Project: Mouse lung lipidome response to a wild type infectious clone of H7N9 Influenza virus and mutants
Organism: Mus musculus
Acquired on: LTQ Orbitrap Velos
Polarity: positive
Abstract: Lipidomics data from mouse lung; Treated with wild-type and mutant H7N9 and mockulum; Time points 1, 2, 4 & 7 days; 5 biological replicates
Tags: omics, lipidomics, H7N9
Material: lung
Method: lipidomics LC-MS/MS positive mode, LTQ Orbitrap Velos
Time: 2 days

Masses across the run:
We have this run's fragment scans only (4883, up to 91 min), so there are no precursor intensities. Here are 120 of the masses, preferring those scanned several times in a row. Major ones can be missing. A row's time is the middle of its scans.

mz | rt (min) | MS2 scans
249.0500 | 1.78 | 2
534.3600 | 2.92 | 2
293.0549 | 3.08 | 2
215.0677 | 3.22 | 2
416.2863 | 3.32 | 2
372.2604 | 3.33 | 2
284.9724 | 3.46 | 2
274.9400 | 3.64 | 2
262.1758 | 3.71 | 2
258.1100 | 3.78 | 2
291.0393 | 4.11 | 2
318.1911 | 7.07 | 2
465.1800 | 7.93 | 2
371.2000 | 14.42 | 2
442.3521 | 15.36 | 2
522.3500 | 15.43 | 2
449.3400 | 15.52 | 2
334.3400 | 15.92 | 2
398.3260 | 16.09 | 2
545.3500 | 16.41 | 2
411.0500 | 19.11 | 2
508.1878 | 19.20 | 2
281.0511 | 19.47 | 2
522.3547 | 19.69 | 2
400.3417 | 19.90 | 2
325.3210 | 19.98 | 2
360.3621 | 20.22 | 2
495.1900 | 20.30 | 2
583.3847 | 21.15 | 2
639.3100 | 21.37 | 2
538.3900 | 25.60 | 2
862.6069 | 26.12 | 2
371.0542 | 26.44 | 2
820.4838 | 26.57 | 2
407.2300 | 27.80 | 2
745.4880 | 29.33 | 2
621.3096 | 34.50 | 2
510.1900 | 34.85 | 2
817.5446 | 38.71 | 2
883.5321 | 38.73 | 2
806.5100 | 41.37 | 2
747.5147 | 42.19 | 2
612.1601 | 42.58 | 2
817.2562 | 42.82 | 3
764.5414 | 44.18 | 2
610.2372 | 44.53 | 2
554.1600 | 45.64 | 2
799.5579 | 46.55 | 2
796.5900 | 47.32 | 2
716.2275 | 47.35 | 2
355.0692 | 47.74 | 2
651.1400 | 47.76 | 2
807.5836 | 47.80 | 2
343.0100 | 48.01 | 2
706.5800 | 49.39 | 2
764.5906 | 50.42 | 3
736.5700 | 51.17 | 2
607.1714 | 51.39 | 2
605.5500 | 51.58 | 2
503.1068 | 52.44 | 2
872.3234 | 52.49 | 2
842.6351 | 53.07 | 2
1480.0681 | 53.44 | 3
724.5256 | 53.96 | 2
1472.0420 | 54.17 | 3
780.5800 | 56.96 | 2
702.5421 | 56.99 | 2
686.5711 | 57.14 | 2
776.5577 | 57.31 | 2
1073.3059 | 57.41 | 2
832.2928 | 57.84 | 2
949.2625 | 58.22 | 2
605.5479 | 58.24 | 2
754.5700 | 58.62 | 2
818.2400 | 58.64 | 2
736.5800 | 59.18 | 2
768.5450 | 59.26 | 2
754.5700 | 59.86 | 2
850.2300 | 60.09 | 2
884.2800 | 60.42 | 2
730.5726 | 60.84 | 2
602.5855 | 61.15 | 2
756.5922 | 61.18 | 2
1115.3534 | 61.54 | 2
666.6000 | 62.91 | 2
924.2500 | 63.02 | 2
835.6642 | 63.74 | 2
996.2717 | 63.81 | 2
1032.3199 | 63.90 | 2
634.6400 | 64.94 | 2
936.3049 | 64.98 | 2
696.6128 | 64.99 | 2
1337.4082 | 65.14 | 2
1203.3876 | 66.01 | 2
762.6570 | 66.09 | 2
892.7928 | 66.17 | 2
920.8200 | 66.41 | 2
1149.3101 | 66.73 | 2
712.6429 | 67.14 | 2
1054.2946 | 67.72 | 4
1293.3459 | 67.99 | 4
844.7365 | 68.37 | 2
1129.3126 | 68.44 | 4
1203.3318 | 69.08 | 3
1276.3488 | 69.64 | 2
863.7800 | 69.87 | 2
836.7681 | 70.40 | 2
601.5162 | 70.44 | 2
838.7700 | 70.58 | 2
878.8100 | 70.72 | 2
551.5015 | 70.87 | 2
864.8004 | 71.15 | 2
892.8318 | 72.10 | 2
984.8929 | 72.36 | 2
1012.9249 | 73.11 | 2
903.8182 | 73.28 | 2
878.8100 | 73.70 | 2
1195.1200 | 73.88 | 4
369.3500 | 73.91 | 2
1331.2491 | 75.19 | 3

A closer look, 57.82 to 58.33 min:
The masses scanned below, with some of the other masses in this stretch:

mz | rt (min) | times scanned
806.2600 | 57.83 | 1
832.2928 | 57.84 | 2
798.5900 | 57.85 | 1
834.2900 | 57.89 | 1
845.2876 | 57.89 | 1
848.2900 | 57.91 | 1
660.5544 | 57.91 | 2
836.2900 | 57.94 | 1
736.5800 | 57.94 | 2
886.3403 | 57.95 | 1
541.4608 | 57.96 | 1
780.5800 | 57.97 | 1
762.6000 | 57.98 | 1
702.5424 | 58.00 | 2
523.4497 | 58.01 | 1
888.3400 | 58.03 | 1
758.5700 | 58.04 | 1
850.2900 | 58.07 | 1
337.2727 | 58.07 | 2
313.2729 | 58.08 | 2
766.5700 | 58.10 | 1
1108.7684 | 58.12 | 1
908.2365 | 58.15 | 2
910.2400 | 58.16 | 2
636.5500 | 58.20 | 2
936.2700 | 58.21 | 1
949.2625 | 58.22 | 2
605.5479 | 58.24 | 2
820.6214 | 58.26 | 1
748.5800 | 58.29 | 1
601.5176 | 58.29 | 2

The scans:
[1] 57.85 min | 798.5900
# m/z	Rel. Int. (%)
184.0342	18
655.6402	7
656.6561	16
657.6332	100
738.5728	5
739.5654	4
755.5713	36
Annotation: Best ion formula, uncertain: C45H83NO8P+. What was isolated is the M+2 isotope of that ion.

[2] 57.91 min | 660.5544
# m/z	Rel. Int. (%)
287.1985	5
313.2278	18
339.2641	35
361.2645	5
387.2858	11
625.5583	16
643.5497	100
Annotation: Best ion formula, uncertain: C41H74NO5+. A better scan would help confirm this.

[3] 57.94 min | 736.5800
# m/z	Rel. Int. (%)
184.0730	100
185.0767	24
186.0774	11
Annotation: Tentatively the lipid PC O-32:0;O (C40H82NO8P, [M+H]+). Confidence 0.83.
Peaks: 184.0730 C5H15NO4P+

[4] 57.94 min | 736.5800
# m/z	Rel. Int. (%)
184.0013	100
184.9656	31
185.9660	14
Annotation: Tentatively the lipid PC O-32:0;O (C40H82NO8P, [M+H]+). A better scan would help confirm this. Confidence 0.77.
Peaks: 184.0013 C3H7NO6P+

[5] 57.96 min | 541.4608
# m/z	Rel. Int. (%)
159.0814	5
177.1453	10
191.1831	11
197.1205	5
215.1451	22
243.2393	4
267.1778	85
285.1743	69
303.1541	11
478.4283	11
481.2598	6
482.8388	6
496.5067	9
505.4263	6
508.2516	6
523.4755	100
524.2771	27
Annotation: Ion formula C36H61O3+; adduct and structure open. A better scan would help confirm this. Some main peaks are unassigned, so the spectrum may be mixed.

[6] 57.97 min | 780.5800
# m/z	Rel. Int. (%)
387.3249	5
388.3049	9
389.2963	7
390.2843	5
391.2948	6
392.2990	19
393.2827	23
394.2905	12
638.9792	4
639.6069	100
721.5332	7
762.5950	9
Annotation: Best ion formula, uncertain: C45H81NO7P+. What was isolated is the M+2 isotope of that ion. Confidence 0.63.

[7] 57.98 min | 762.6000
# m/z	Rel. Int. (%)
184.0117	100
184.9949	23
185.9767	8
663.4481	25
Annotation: Best ion formula, uncertain: C42H85NO8P+. A better scan would help confirm this.

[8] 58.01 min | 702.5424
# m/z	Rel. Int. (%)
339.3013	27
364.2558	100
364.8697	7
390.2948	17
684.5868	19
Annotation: Best ion formula, uncertain: C39H77NO7P+. A better scan would help confirm this.

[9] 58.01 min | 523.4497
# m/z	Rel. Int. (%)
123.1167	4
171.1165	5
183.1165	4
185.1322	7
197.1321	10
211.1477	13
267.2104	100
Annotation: Ion formula C36H59O2+; adduct and structure open. Confidence 0.96.
Peaks: 123.1167 C9H15+; 171.1165 C13H15+; 183.1165 C14H15+; 185.1322 C14H17+; 197.1321 C15H17+; 211.1477 C16H19+; 267.2104 C20H27+

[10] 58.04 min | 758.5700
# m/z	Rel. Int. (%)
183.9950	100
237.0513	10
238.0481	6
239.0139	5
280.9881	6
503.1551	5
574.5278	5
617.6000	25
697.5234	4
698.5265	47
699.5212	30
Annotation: Best ion formula, uncertain: C40H82NNaO8P+. This ion alone may not settle the call.

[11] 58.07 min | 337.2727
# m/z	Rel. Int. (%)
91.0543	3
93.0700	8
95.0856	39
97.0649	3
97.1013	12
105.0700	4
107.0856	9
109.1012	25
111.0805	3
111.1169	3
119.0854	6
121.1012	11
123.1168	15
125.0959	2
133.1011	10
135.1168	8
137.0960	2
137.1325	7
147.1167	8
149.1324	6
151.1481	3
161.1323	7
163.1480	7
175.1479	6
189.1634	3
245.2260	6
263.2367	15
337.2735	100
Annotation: Ion formula C21H37O3+; adduct and structure open. Confidence 1.00.
Peaks: 91.0543 C7H7+; 93.0700 C7H9+; 95.0856 C7H11+; 97.0649 C6H9O+; 97.1013 C7H13+; 105.0700 C8H9+; 107.0856 C8H11+; 109.1012 C8H13+; 111.0805 C7H11O+; 111.1169 C8H15+; 119.0854 C9H11+; 121.1012 C9H13+; 123.1168 C9H15+; 125.0959 C8H13O+; 133.1011 C10H13+; 135.1168 C10H15+; 137.0960 C9H13O+; 137.1325 C10H17+; 147.1167 C11H15+ (loss of C10H22O3); 149.1324 C11H17+ (loss of C10H20O3); 151.1481 C11H19+ (loss of C10H18O3); 161.1323 C12H17+ (loss of C9H20O3); 163.1480 C12H19+ (loss of C9H18O3); 175.1479 C13H19+ (loss of C8H18O3); 189.1634 C14H21+ (loss of C7H16O3); 245.2260 C18H29+ (loss of C3H8O3); 263.2367 C18H31O+ (loss of C3H6O2); 337.2735 C21H37O3+ precursor

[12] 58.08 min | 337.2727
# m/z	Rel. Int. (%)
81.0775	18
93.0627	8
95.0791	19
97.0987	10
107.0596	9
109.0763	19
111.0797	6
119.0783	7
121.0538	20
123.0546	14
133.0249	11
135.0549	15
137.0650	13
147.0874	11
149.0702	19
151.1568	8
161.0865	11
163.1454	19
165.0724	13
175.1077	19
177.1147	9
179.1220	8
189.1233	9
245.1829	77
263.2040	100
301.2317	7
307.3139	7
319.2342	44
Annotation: Ion formula C21H37O3+; adduct and structure open. A better scan would help confirm this. Some main peaks are unassigned, so the spectrum may be mixed.

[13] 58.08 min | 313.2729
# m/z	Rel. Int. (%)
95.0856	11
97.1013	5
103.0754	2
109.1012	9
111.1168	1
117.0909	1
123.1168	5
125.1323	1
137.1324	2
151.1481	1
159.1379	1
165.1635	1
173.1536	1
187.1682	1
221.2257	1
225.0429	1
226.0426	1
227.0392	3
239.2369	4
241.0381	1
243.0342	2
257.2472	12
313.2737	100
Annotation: Probably MG 16:0, C19H38O4, as [M+H-H2O]+. Confidence 0.73.
Peaks: 95.0856 C7H11+; 97.1013 C7H13+; 103.0754 C5H11O2+; 109.1012 C8H13+; 111.1168 C8H15+; 117.0909 C6H13O2+ (loss of C13H24O); 123.1168 C9H15+ (loss of C10H22O3); 125.1323 C9H17+ (loss of C10H20O3); 137.1324 C10H17+ (loss of C9H20O3); 151.1481 C11H19+ (loss of C8H18O3); 159.1379 C9H19O2+ (loss of C10H18O); 165.1635 C12H21+ (loss of C7H16O3); 173.1536 C10H21O2+ (loss of C9H16O); 187.1682 C11H23O2+ (loss of C8H14O); 221.2257 C16H29+ (loss of C3H8O3); 239.2369 C16H31O+ (loss of C3H6O2); 257.2472 C16H33O2+ (loss of C3H4O); 313.2737 C19H37O3+ precursor

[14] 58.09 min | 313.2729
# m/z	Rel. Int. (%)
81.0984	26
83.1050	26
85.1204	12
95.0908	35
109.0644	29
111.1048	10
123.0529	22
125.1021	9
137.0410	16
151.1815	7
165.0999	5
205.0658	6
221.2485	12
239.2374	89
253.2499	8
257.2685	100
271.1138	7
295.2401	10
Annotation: Best ion formula, uncertain: C19H37O3+. Some main peaks are unassigned, so the spectrum may be mixed.

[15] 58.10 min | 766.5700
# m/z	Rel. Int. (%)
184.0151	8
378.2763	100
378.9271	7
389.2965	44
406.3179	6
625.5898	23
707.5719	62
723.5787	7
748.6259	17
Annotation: Best ion formula, uncertain: C44H81NO7P+. A better scan would help confirm this. Confidence 0.72.
Peaks: 184.0151 C7H7NO3P+; 378.2763 C19H41NO4P+; 625.5898 C43H77O2+ (loss of CH4NO5P); 707.5719 C43H80O5P+ (loss of CHNO2)

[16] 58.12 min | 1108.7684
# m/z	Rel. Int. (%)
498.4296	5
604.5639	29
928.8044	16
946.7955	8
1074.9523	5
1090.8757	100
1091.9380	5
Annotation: Best ion formula, uncertain: C58H110NO18+. A better scan would help confirm this. Some main peaks are unassigned, so the spectrum may be mixed.

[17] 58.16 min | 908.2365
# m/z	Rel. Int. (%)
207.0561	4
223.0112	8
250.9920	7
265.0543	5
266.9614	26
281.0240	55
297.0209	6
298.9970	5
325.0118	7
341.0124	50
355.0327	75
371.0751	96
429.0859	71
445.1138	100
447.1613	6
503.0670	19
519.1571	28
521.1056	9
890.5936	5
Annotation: Likely siloxane background ion. A better scan would help confirm this. Confidence 0.93.

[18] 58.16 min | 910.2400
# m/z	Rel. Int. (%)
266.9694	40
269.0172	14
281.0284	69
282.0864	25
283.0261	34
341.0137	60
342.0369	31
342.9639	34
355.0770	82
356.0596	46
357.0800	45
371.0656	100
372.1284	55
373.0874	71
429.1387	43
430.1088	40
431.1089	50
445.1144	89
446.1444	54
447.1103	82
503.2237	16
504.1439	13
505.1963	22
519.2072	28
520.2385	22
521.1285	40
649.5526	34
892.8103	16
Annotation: Likely siloxane background ion. A better scan would help confirm this. Confidence 0.93.

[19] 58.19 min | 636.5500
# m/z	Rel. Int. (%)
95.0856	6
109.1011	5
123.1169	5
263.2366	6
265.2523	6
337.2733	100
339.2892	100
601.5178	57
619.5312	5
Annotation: Small ions: 109.1011 C8H13+, 95.0856 C7H11+.

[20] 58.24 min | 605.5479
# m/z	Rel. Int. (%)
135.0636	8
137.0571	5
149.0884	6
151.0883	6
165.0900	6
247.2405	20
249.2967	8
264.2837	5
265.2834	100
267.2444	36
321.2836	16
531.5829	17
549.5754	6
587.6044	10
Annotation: Ion formula C39H73O4+; adduct and structure open. A better scan would help confirm this.

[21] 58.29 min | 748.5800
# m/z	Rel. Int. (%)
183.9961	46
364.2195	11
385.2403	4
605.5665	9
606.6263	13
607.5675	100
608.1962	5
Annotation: PE 36:0, C41H82NO8P, [M+H]+; phosphatidylethanolamine by its class-specific fragments.
Peaks: 607.5675 C39H75O4+ (loss of C2H8NO4P)

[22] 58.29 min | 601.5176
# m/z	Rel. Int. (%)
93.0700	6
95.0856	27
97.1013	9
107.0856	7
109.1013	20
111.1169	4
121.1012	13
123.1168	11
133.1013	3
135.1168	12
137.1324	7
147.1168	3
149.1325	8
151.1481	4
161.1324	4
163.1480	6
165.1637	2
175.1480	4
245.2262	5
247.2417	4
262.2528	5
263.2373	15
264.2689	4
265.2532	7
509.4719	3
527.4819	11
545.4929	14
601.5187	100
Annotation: Ion C39H69O4+, likely [M+H-H2O]+ of C39H70O5; structure open. Confidence 0.85.
Peaks: 93.0700 C7H9+; 95.0856 C7H11+; 97.1013 C7H13+; 107.0856 C8H11+; 109.1013 C8H13+; 111.1169 C8H15+; 121.1012 C9H13+; 123.1168 C9H15+; 133.1013 C10H13+; 135.1168 C10H15+; 137.1324 C10H17+; 147.1168 C11H15+; 149.1325 C11H17+; 151.1481 C11H19+; 161.1324 C12H17+; 163.1480 C12H19+; 165.1637 C12H21+; 175.1480 C13H19+; 245.2262 C18H29+; 247.2417 C18H31+; 263.2373 C18H31O+; 265.2532 C18H33O+; 509.4719 C36H61O+ (loss of C3H8O3); 527.4819 C36H63O2+ (loss of C3H6O2); 545.4929 C36H65O3+ (loss of C3H4O); 601.5187 C39H69O4+ precursor

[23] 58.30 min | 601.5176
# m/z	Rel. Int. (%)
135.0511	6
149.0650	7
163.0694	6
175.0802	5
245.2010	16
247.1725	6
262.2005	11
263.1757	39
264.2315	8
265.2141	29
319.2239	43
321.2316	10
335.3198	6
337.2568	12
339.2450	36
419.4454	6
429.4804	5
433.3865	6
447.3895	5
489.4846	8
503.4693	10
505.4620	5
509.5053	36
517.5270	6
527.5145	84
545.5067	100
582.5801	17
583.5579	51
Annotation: Best ion formula, uncertain: C39H69O4+. A better scan would help confirm this.

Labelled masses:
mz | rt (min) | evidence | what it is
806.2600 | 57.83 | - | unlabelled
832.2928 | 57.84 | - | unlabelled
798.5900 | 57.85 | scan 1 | perhaps an isotope peak of C45H83NO8P+
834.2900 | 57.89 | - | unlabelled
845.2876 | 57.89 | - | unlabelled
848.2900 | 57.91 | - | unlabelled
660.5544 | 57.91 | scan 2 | tentatively C41H74NO5+
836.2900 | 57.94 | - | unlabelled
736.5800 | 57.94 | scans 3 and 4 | tentatively PC O-32:0;O, C40H82NO8P [M+H]+
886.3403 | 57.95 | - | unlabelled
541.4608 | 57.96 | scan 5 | probably C36H61O3+ (the spectrum may be mixed)
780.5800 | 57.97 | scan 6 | perhaps an isotope peak of C45H81NO7P+
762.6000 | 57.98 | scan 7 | tentatively C42H85NO8P+
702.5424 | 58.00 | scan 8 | tentatively C39H77NO7P+
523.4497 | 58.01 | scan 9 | C36H59O2+
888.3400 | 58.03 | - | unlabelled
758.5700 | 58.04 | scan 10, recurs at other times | tentatively C40H82NNaO8P+ (perhaps background, or a peak's tail)
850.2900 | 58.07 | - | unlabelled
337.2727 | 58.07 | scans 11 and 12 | C21H37O3+
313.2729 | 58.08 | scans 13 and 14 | likely MG 16:0, C19H38O4 [M+H-H2O]+
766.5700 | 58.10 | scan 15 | tentatively C44H81NO7P+
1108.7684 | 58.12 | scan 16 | tentatively C58H110NO18+ (the spectrum may be mixed)
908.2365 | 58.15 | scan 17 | probably a siloxane background ion
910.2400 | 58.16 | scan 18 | probably a siloxane background ion
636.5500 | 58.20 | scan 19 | unlabelled
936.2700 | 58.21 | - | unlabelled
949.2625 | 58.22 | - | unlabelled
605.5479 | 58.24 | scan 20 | probably C39H73O4+
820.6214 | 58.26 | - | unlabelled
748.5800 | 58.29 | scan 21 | PE 36:0, C41H82NO8P [M+H]+
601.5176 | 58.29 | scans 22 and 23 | probably C39H70O5 [M+H-H2O]+